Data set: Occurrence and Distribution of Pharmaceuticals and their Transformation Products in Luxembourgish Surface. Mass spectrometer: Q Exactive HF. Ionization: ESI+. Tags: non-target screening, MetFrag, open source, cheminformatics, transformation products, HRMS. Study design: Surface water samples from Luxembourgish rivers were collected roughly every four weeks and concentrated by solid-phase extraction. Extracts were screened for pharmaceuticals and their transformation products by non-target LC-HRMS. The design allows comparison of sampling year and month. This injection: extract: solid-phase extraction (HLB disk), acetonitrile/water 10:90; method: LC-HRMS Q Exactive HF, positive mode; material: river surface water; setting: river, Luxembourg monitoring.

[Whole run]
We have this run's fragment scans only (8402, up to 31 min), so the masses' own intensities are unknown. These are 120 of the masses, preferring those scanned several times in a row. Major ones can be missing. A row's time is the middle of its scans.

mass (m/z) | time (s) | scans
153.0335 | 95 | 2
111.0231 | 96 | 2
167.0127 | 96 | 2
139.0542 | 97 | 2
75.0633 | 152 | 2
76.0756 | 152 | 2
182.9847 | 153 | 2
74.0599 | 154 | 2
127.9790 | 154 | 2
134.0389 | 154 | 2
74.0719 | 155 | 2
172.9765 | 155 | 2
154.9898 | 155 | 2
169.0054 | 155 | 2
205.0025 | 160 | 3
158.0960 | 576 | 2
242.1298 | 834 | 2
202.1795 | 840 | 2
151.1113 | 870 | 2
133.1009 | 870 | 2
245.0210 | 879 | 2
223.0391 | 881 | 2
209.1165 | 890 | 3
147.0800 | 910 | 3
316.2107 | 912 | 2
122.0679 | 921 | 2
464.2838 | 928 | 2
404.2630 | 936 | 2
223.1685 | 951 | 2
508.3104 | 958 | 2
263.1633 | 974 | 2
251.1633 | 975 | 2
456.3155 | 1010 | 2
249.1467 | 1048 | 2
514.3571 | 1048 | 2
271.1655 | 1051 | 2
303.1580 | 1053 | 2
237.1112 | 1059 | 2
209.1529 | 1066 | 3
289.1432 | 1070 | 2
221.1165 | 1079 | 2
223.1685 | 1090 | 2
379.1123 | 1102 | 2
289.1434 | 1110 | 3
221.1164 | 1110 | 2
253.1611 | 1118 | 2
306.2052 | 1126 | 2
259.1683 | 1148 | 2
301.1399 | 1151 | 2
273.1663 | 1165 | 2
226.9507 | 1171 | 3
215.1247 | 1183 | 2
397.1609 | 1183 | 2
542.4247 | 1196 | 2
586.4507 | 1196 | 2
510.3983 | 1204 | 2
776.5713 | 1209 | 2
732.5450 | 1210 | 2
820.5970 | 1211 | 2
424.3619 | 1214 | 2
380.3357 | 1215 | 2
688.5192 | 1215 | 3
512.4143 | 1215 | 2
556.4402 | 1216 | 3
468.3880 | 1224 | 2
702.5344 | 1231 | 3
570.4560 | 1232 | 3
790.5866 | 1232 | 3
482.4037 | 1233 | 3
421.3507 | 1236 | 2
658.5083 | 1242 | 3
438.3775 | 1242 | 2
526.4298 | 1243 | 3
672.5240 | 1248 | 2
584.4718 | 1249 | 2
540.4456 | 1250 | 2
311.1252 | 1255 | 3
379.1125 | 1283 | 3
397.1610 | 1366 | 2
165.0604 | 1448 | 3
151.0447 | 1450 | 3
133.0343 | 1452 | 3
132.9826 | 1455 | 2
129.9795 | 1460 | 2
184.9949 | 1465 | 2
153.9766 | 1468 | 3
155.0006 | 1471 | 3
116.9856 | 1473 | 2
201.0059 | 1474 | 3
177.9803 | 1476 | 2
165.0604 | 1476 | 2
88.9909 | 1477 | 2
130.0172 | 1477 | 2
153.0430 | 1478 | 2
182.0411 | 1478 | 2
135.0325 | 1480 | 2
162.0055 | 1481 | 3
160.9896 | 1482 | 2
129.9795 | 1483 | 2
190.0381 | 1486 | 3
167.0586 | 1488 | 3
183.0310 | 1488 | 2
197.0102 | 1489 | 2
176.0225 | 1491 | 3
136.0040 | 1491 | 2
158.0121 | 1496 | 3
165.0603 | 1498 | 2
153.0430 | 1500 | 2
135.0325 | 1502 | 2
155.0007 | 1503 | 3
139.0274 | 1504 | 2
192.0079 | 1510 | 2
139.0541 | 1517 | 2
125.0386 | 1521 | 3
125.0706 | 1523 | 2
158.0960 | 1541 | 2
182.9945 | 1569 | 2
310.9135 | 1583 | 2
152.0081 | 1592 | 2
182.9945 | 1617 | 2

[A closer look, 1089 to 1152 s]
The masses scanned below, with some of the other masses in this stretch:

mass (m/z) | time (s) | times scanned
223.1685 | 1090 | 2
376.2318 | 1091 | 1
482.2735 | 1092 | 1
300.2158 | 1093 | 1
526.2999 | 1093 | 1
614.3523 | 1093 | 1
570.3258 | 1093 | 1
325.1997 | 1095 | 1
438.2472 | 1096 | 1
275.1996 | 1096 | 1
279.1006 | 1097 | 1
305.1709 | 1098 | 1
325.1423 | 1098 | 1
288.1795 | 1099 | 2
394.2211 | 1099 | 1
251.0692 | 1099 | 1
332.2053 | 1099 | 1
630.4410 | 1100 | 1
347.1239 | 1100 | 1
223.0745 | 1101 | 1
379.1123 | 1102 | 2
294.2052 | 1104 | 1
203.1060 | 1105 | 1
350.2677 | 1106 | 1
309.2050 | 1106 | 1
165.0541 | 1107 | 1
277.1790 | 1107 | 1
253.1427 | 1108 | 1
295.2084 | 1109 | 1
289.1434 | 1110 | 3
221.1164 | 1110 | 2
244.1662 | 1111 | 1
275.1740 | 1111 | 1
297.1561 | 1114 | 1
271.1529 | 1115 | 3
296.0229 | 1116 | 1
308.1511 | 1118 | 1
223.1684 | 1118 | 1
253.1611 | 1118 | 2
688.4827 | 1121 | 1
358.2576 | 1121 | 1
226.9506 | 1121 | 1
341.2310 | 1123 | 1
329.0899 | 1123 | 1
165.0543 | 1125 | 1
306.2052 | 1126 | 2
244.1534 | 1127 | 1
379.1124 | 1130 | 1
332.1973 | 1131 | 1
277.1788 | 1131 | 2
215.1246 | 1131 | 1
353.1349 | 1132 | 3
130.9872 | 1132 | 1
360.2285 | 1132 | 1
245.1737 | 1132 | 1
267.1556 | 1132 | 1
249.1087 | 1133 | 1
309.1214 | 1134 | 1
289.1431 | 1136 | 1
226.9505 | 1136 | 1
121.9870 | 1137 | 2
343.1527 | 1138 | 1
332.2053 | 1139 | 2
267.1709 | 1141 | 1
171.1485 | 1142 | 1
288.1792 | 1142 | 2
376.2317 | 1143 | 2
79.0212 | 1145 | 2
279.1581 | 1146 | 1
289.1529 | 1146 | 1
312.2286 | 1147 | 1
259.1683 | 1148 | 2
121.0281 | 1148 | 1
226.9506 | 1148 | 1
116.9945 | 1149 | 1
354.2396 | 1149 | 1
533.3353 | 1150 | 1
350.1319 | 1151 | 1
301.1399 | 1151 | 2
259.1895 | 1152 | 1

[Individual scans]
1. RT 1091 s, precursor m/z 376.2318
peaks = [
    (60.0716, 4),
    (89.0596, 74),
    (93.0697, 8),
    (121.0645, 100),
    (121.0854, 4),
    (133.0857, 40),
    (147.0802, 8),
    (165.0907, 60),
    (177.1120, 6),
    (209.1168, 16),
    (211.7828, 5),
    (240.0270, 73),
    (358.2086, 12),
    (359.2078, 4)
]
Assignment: Tentatively OCCOCCOCCOCCOCCOCCOc1ccccc1 or a related isomer (C18H30O7, [M+NH4]+). (p = 0.52). Likely class: Phenol ethers.
Fragment ions: 89.0596 C4H9O2+ | 93.0697 C7H9+ | 121.0645 C8H9O+ | 121.0854 C5H13O3+ | 133.0857 C6H13O3+ | 147.0802 C10H11O+ | 165.0907 C10H13O2+ | 177.1120 C8H17O4+
Possible structures for C18H30O7 [M+NH4]+ (probability): OCCOCCOCCOCCOCCOCCOc1ccccc1: 0.41 | something else: 0.59

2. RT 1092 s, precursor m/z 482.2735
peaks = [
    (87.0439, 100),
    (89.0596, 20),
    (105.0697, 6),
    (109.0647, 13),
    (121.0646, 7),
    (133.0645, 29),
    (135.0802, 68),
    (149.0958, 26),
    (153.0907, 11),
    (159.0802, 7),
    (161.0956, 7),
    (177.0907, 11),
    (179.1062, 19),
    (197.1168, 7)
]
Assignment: Formula candidates: C25H40NO8+ 0.81. Under C25H40NO8+: assigned ions: 197.1168 C11H17O3+, 179.1062 C11H15O2+, 177.0907 C11H13O2+, 161.0956 C11H13O+, 159.0802 C11H11O+, 153.0907 C9H13O2+, 149.0958 C10H13O+, 135.0802 C9H11O+, 133.0645 C9H9O+, 121.0646 C8H9O+, 109.0647 C7H9O+, 105.0697 C8H9+, 89.0596 C4H9O2+, 87.0439 C4H7O2+.

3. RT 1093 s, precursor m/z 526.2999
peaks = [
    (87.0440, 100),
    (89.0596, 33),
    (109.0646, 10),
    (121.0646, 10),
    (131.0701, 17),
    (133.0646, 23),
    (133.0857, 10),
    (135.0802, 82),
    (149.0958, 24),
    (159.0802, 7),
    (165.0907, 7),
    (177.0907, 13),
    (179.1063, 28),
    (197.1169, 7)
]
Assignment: Tentative composition C27H44NO9+. (p = 0.80).
Fragment ions: 87.0440 C4H7O2+ | 89.0596 C4H9O2+ | 109.0646 C7H9O+ | 121.0646 C8H9O+ | 131.0701 C6H11O3+ | 133.0646 C9H9O+ | 133.0857 C6H13O3+ | 135.0802 C9H11O+ | 149.0958 C10H13O+ | 159.0802 C11H11O+ | 165.0907 C10H13O2+ | 177.0907 C11H13O2+ | 179.1063 C11H15O2+ | 197.1169 C11H17O3+

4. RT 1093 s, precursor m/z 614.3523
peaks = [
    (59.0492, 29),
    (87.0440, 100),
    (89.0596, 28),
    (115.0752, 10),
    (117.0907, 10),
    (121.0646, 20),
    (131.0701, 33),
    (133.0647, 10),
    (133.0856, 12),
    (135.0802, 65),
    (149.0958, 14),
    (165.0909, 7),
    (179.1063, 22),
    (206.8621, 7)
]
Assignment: Formula candidates: C31H52NO11+ 0.61. Top candidate: [M+NH4]+ of C31H48O11. Under C31H52NO11+: fragments: 179.1063 C11H15O2+, 165.0909 C10H13O2+, 149.0958 C10H13O+, 135.0802 C9H11O+, 133.0856 C6H13O3+, 133.0647 C9H9O+, 131.0701 C6H11O3+, 121.0646 C8H9O+, 117.0907 C6H13O2+, 115.0752 C6H11O2+, 89.0596 C4H9O2+, 87.0440 C4H7O2+, 59.0492 C3H7O+.

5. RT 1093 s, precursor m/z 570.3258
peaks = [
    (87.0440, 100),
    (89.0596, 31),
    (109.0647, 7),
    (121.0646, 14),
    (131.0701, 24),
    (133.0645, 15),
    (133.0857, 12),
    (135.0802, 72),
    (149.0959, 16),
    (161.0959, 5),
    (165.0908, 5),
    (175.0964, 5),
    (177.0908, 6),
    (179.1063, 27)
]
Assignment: Tentative composition C29H48NO10+. (p = 0.57).
Fragment ions: 87.0440 C4H7O2+ | 89.0596 C4H9O2+ | 109.0647 C7H9O+ | 121.0646 C8H9O+ | 131.0701 C6H11O3+ | 133.0645 C9H9O+ | 133.0857 C6H13O3+ | 135.0802 C9H11O+ | 149.0959 C10H13O+ | 161.0959 C11H13O+ | 165.0908 C10H13O2+ | 175.0964 C8H15O4+ | 177.0908 C11H13O2+ | 179.1063 C11H15O2+

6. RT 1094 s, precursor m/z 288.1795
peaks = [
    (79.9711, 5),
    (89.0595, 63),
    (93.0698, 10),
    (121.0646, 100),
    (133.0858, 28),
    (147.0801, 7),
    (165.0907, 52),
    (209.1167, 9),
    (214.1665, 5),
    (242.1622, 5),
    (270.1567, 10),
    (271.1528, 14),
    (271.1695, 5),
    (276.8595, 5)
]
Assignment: Likely 2-[2-[2-(2-phenoxyethoxy)ethoxy]ethoxy]ethanol, OCCOCCOCCOCCOc1ccccc1 (C14H22O5, [M+NH4]+). (p = 0.74). Likely class: Phenol ethers.
Fragment ions: 89.0595 C4H9O2+ | 93.0698 C7H9+ | 121.0646 C8H9O+ | 133.0858 C6H13O3+ | 147.0801 C10H11O+ | 209.1167 C12H17O3+ | 271.1528 C14H23O5+ (NH3 lost)
Possible structures for C14H22O5 [M+NH4]+ (probability): 2-[2-[2-(2-phenoxyethoxy)ethoxy]ethoxy]ethanol, OCCOCCOCCOCCOc1ccccc1: 0.74 | something else: 0.26

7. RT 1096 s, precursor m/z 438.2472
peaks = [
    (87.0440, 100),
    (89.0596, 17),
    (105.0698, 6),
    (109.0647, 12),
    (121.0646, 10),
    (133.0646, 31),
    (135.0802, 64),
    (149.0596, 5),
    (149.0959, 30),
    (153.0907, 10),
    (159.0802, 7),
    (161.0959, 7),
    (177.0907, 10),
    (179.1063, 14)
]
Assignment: Tentative composition C23H36NO7+. (p = 0.57).
Fragment ions: 87.0440 C4H7O2+ | 89.0596 C4H9O2+ | 105.0698 C8H9+ | 109.0647 C7H9O+ | 121.0646 C8H9O+ | 133.0646 C9H9O+ | 135.0802 C9H11O+ | 149.0596 C9H9O2+ | 149.0959 C10H13O+ | 153.0907 C9H13O2+ | 159.0802 C11H11O+ | 161.0959 C11H13O+ | 177.0907 C11H13O2+ | 179.1063 C11H15O2+

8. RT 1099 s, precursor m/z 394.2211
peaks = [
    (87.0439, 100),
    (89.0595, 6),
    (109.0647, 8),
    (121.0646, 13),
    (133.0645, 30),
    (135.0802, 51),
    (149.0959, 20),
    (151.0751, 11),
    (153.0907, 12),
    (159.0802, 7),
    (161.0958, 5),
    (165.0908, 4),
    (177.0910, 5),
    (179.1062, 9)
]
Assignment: Tentative composition C21H32NO6+. (p = 0.61).
Fragment ions: 87.0439 C4H7O2+ | 109.0647 C7H9O+ | 121.0646 C8H9O+ | 133.0645 C9H9O+ | 135.0802 C9H11O+ | 149.0959 C10H13O+ | 151.0751 C9H11O2+ | 153.0907 C9H13O2+ | 159.0802 C11H11O+ | 161.0958 C11H13O+ | 165.0908 C10H13O2+ | 177.0910 C11H13O2+ | 179.1062 C11H15O2+

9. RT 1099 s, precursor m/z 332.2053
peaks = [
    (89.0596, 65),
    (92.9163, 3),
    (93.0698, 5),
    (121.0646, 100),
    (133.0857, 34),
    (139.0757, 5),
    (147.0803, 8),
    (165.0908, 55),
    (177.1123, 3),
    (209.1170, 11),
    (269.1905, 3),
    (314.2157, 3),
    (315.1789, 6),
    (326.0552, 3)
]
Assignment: Likely 2-[2-[2-[2-(2-phenoxyethoxy)ethoxy]ethoxy]ethoxy]ethanol, OCCOCCOCCOCCOCCOc1ccccc1 (C16H26O6, [M+NH4]+). (p = 0.75). Likely class: Phenol ethers.
Fragment ions: 89.0596 C4H9O2+ | 93.0698 C7H9+ | 121.0646 C8H9O+ | 133.0857 C6H13O3+ | 139.0757 C8H11O2+ | 147.0803 C10H11O+ | 165.0908 C10H13O2+ | 315.1789 C16H27O6+ (NH3 lost)
Possible structures for C16H26O6 [M+NH4]+ (probability): 2-[2-[2-[2-(2-phenoxyethoxy)ethoxy]ethoxy]ethoxy]ethanol, OCCOCCOCCOCCOCCOc1ccccc1: 0.75 | something else: 0.25

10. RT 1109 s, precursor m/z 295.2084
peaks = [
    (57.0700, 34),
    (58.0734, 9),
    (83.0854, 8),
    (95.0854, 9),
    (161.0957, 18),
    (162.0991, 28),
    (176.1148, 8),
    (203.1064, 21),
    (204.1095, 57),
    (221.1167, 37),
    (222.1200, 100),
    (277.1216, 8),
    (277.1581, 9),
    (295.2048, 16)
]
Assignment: Low-mass fragments fit 95.0854 C7H11+, 83.0854 C6H11+, 57.0700 C4H9+.

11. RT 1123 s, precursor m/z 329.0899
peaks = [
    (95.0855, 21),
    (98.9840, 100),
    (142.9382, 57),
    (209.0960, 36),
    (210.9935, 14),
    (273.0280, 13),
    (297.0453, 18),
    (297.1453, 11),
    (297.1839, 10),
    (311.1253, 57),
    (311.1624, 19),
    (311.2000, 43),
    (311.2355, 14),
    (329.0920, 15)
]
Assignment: Mass differences fit C4H8 to 273.0280. Low-mass fragments fit 95.0855 C7H11+.

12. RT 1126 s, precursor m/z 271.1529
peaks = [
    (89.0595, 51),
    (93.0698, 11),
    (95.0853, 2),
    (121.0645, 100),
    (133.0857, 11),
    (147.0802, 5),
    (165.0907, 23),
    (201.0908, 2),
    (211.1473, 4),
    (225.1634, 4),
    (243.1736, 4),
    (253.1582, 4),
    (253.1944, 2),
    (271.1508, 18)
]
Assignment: Likely 2-[2-[2-(2-phenoxyethoxy)ethoxy]ethoxy]ethanol, OCCOCCOCCOCCOc1ccccc1 (C14H22O5, [M+H]+). (p = 0.76). Likely class: Phenol ethers.
Fragment ions: 89.0595 C4H9O2+ | 93.0698 C7H9+ | 121.0645 C8H9O+ | 133.0857 C6H13O3+ | 147.0802 C10H11O+ | 165.0907 C10H13O2+ | 271.1508 C14H23O5+ (precursor)
Possible structures for C14H22O5 [M+H]+ (probability): 2-[2-[2-(2-phenoxyethoxy)ethoxy]ethoxy]ethanol, OCCOCCOCCOCCOc1ccccc1: 0.76 | something else: 0.24

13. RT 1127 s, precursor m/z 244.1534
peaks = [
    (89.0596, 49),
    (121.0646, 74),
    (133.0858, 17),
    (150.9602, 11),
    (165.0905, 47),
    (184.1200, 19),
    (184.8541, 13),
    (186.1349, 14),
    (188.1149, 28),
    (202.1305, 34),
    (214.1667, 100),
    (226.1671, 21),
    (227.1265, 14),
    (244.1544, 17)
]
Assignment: Tentative composition C12H22NO4+. Another ion of the same compound would help confirm this.

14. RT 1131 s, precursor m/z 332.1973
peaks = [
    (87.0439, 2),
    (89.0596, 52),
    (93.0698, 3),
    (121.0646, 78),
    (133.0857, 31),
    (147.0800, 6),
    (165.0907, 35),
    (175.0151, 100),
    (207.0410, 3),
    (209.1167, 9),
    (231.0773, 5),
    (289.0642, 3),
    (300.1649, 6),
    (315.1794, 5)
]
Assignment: Low-mass fragments fit 133.0857 C6H13O3+, 121.0646 C8H9O+, 89.0596 C4H9O2+. Often a marker: 133.0857 (polyethylene glycol unit), 89.0596 (polyethylene glycol unit); isomers are possible. Formula candidates: C16H31NO4P+ 0.11.

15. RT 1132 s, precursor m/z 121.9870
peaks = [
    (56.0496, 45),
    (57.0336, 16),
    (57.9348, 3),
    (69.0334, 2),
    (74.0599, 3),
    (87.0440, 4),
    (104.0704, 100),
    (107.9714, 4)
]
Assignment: Reads as inorganic or metal-containing ion. This scan alone may not settle the call. (p = 0.78)

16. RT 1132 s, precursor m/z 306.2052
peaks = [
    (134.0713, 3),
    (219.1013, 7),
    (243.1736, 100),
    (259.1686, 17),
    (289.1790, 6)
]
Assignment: Likely formula C18H24O3 ([M+NH4]+, ion C18H28NO3+). (p = 0.76).
Fragment ions: 219.1013 C13H15O3+ (C5H13N lost) | 243.1736 C17H23O+ (CH5NO2 lost) | 259.1686 C17H23O2+ (CH5NO lost) | 289.1790 C18H25O3+ (NH3 lost)

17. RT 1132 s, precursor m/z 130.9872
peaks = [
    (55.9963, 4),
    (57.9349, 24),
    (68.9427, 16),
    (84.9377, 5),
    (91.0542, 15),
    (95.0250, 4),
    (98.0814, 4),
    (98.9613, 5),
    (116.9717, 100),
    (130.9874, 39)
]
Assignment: Reads as inorganic or metal-containing ion. (p = 0.80)

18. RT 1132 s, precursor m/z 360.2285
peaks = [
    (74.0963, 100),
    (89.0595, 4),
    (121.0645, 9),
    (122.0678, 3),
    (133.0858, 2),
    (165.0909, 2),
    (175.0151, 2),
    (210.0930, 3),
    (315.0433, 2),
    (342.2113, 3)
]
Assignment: Low-mass fragments fit 121.0645 C8H9O+, 74.0963 C4H12N+. Formula candidates: C20H30N3O3+ 0.11; C18H35NO4P+ 0.10.

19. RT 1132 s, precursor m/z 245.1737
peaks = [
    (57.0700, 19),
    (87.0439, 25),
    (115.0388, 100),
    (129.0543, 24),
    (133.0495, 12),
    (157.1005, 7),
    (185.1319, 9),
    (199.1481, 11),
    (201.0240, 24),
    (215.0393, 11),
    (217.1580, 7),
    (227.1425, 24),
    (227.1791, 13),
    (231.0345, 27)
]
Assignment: Likely formula C13H24O4 ([M+H]+, ion C13H25O4+). (p = 0.75). Likely class: Fatty Acyls. This scan alone may not settle the call.
Fragment ions: 57.0700 C4H9+ | 87.0439 C4H7O2+ | 115.0388 C5H7O3+ | 129.0543 C6H9O3+ | 133.0495 C5H9O4+ | 157.1005 C12H13+

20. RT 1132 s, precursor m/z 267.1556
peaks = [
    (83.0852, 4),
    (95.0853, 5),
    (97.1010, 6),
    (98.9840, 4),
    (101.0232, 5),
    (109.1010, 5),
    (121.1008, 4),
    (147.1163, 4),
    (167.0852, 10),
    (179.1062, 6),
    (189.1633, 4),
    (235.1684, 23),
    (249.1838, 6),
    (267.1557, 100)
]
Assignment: Tentative composition C13H24NaO4+. Another ion of the same compound would help confirm this.

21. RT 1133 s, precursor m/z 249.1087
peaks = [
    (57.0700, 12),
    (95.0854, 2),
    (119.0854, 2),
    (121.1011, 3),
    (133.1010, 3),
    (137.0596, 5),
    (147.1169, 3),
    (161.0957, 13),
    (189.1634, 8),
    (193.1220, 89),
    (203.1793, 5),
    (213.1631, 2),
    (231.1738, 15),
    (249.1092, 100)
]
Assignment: [M+Na]+ of C12H18O4; best candidate, uncertain: 2-[2-(2-phenoxyethoxy)ethoxy]ethanol, OCCOCCOCCOc1ccccc1. Another ion of the same compound would help confirm this. (p = 0.54).
Fragment ions: 57.0700 C4H9+ | 137.0596 C8H9O2+ | 161.0957 C11H13O+ | 249.1092 C12H18NaO4+ (precursor)

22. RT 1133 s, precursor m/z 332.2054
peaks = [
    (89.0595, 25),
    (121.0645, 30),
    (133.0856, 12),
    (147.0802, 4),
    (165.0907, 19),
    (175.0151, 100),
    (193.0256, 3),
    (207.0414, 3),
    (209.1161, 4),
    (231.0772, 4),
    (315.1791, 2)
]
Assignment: Tentative composition C16H30NO6+. This scan alone may not settle the call. Some main peaks are unassigned, so the spectrum may be mixed.

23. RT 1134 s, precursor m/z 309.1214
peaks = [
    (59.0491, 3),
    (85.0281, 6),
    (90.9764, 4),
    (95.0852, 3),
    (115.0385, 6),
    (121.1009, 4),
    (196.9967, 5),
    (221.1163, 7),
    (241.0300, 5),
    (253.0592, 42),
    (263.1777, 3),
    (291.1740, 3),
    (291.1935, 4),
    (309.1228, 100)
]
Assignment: Mass differences fit C4H8 to 253.0592. Low-mass fragments fit 121.1009 C9H13+, 115.0385 C5H7O3+, 95.0852 C7H11+, 85.0281 C4H5O2+, 59.0491 C3H7O+.

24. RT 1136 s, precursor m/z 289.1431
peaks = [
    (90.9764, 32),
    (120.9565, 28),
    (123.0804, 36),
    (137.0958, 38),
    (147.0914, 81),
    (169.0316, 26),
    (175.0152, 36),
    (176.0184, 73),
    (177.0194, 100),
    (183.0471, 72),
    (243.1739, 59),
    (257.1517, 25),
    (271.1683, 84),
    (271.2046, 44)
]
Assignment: Low-mass fragments fit 147.0914 C9H11N2+, 137.0958 C9H13O+, 123.0804 C8H11O+.

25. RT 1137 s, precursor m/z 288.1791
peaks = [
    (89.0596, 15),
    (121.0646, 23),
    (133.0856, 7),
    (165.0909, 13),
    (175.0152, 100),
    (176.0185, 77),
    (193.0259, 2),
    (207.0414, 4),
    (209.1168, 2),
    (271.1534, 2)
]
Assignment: Tentative composition C14H26NO5+. This scan alone may not settle the call. Some main peaks are unassigned, so the spectrum may be mixed.

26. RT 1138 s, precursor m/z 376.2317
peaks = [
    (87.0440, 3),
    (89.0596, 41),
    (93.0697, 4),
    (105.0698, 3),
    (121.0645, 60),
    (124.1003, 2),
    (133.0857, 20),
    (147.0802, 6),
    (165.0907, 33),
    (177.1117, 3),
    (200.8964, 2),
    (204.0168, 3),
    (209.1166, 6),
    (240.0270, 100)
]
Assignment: Composition C18H34NO7+; not identified further. (p = 0.97). Likely class: Phenol ethers.
Fragment ions: 89.0596 C4H9O2+ | 121.0645 C8H9O+ | 133.0857 C6H13O3+ | 147.0802 C10H11O+ | 165.0907 C10H13O2+

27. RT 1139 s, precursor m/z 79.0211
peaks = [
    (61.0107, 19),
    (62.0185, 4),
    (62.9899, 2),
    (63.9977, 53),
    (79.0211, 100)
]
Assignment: C2H6OS, seen as [M+H]+; assigned to Dimethyl sulfoxide, C[S+](C)[O-]. (p = 0.90).
Fragment ions: 61.0107 C2H5S+ (H2O lost) | 79.0211 C2H7OS+ (precursor)
Possible structures for C2H6OS [M+H]+ (probability): Dimethyl sulfoxide, C[S+](C)[O-]: 0.90 | something else: 0.10

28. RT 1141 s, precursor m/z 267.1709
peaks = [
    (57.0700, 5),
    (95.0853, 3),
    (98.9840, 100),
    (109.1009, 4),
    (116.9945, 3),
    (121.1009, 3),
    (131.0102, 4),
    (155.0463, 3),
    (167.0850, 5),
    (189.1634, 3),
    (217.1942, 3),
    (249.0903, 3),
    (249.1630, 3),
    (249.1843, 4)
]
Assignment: Formula candidates: C12H28O4P+ 0.41.

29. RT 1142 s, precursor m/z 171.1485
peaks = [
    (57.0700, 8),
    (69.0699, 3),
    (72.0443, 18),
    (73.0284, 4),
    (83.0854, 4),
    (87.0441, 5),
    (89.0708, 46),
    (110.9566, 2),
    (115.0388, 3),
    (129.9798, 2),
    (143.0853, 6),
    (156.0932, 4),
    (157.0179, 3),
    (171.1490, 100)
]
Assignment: Tentatively 3-Cyclohexyl-1,1-dimethylurea, CN(C)C(=O)NC1CCCCC1 or a related isomer (C9H18N2O, [M+H]+). (p = 0.57).
Fragment ions: 57.0700 C4H9+ | 69.0699 C5H9+ | 72.0443 C3H6NO+ (C6H13N lost) | 83.0854 C6H11+ (C3H8N2O lost) | 89.0708 C3H9N2O+ (C6H10 lost) | 171.1490 C9H19N2O+ (precursor)
Possible structures for C9H18N2O [M+H]+ (probability): 3-Cyclohexyl-1,1-dimethylurea, CN(C)C(=O)NC1CCCCC1: 0.25 | something else: 0.75

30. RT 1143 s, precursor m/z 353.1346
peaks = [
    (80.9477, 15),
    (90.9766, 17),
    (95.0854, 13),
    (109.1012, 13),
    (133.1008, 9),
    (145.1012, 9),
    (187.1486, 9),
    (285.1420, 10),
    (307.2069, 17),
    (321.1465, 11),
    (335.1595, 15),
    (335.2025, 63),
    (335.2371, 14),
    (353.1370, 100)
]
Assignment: Tentative composition C16H26KO6+. Another ion of the same compound would help confirm this.

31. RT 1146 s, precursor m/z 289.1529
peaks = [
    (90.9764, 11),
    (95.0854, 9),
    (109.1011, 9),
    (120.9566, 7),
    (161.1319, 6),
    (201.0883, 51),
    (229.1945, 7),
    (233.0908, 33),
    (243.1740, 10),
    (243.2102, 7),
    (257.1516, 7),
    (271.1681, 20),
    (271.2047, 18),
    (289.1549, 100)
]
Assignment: Composition C12H27NaO4P+; not identified further. This scan alone may not settle the call.

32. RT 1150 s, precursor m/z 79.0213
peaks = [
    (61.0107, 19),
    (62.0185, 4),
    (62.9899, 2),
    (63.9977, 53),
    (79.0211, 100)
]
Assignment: C2H6OS, seen as [M+H]+; assigned to Dimethyl sulfoxide, C[S+](C)[O-]. (p = 0.90).
Fragment ions: 61.0107 C2H5S+ (H2O lost) | 79.0211 C2H7OS+ (precursor)
Possible structures for C2H6OS [M+H]+ (probability): Dimethyl sulfoxide, C[S+](C)[O-]: 0.90 | something else: 0.10

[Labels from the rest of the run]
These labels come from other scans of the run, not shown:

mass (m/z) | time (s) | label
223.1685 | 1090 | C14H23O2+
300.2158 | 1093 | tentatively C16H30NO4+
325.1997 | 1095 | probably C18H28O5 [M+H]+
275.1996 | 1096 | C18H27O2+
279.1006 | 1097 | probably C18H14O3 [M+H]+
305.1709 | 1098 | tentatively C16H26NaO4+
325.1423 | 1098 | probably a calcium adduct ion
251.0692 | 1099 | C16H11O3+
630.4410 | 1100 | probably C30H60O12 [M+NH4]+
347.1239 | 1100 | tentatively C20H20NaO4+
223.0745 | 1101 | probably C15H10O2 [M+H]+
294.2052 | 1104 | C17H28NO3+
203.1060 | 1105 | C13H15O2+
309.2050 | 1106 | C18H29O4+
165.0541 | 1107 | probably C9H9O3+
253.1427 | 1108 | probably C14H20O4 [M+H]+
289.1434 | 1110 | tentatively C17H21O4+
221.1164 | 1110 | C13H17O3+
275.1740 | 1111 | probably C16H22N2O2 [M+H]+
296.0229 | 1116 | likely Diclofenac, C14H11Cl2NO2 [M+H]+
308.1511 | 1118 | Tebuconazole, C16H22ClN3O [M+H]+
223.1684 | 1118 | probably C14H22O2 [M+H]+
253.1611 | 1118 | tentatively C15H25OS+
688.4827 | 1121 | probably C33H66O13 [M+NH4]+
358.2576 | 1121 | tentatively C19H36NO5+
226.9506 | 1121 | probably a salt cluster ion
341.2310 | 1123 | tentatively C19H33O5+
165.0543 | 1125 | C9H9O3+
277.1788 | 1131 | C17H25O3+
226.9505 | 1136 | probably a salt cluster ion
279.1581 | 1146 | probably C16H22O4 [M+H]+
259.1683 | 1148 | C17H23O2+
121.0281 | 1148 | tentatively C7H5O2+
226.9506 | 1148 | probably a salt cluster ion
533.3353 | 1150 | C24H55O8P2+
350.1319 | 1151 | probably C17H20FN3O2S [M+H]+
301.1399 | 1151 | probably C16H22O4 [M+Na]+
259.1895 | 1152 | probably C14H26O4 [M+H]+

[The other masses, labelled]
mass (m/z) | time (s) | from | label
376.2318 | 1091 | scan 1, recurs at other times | tentatively OCCOCCOCCOCCOCCOCCOc1ccccc1 or an isomer, C18H30O7 [M+NH4]+, usually a lab contaminant (perhaps background, or a peak's tail)
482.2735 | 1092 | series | likely a PEG-type polymer or detergent, one of a series with steps of C2H4O
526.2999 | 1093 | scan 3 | tentatively C27H44NO9+, in a PEG-type series, so probably a contaminant
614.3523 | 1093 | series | likely a PEG-type polymer or detergent, one of a series with steps of C2H4O
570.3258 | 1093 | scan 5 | tentatively C29H48NO10+, in a PEG-type series, so probably a contaminant
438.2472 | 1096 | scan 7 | tentatively C23H36NO7+, in a PEG-type series, so probably a contaminant
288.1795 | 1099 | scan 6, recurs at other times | likely 2-[2-[2-(2-phenoxyethoxy)ethoxy]ethoxy]ethanol, C14H22O5 [M+NH4]+, usually a lab contaminant (perhaps background, or a peak's tail)
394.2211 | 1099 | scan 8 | tentatively C21H32NO6+, in a PEG-type series, so probably a contaminant
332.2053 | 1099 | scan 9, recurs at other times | likely 2-[2-[2-[2-(2-phenoxyethoxy)ethoxy]ethoxy]ethoxy]ethanol, C16H26O6 [M+NH4]+, usually a lab contaminant (perhaps background, or a peak's tail)
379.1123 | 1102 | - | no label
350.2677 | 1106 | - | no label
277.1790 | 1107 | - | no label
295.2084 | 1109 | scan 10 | no label
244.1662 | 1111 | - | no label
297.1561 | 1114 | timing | probably [M+Na]+ of the molecule that gives 275.1740 (C16H22N2O2)
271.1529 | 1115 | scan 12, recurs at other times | likely 2-[2-[2-(2-phenoxyethoxy)ethoxy]ethoxy]ethanol, C14H22O5 [M+H]+, usually a lab contaminant (perhaps background, or a peak's tail)
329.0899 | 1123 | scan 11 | no label
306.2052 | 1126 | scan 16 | probably C18H24O3 [M+NH4]+
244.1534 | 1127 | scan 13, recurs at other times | tentatively C12H22NO4+ (perhaps background, or a peak's tail)
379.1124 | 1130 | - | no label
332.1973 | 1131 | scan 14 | no label
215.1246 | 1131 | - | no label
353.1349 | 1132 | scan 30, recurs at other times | tentatively C16H26KO6+ (perhaps background, or a peak's tail)
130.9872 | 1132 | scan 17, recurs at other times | probably an inorganic or metal-containing ion (perhaps background, or a peak's tail)
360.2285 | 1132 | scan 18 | no label
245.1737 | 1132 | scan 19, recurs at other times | probably C13H24O4 [M+H]+ (perhaps background, or a peak's tail)
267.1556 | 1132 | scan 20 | tentatively C13H24NaO4+
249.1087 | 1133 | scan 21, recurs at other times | tentatively 2-[2-(2-phenoxyethoxy)ethoxy]ethanol, C12H18O4 [M+Na]+, usually a lab contaminant (perhaps background, or a peak's tail)
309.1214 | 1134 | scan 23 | no label
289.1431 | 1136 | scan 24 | no label
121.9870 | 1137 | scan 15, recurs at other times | probably an inorganic or metal-containing ion (perhaps background, or a peak's tail)
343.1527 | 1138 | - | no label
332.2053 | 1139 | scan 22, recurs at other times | tentatively C16H30NO6+ (the spectrum may be mixed) (perhaps background, or a peak's tail)
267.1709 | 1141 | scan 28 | no label
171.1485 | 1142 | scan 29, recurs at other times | tentatively 3-Cyclohexyl-1,1-dimethylurea or an isomer, C9H18N2O [M+H]+ (perhaps background, or a peak's tail)
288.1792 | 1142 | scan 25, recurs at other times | tentatively C14H26NO5+ (the spectrum may be mixed) (perhaps background, or a peak's tail)
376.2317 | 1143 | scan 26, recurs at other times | C18H34NO7+ (perhaps background, or a peak's tail)
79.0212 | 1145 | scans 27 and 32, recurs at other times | Dimethyl sulfoxide, C2H6OS [M+H]+, usually a lab contaminant (perhaps background, or a peak's tail)
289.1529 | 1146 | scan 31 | probably C12H27NaO4P+
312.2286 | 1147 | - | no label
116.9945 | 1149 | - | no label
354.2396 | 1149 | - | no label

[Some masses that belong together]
- At 1111 s, 2 masses probably come from one molecule, C16H22N2O2: 275.1740 [M+H]+ and 297.1561 [M+Na]+.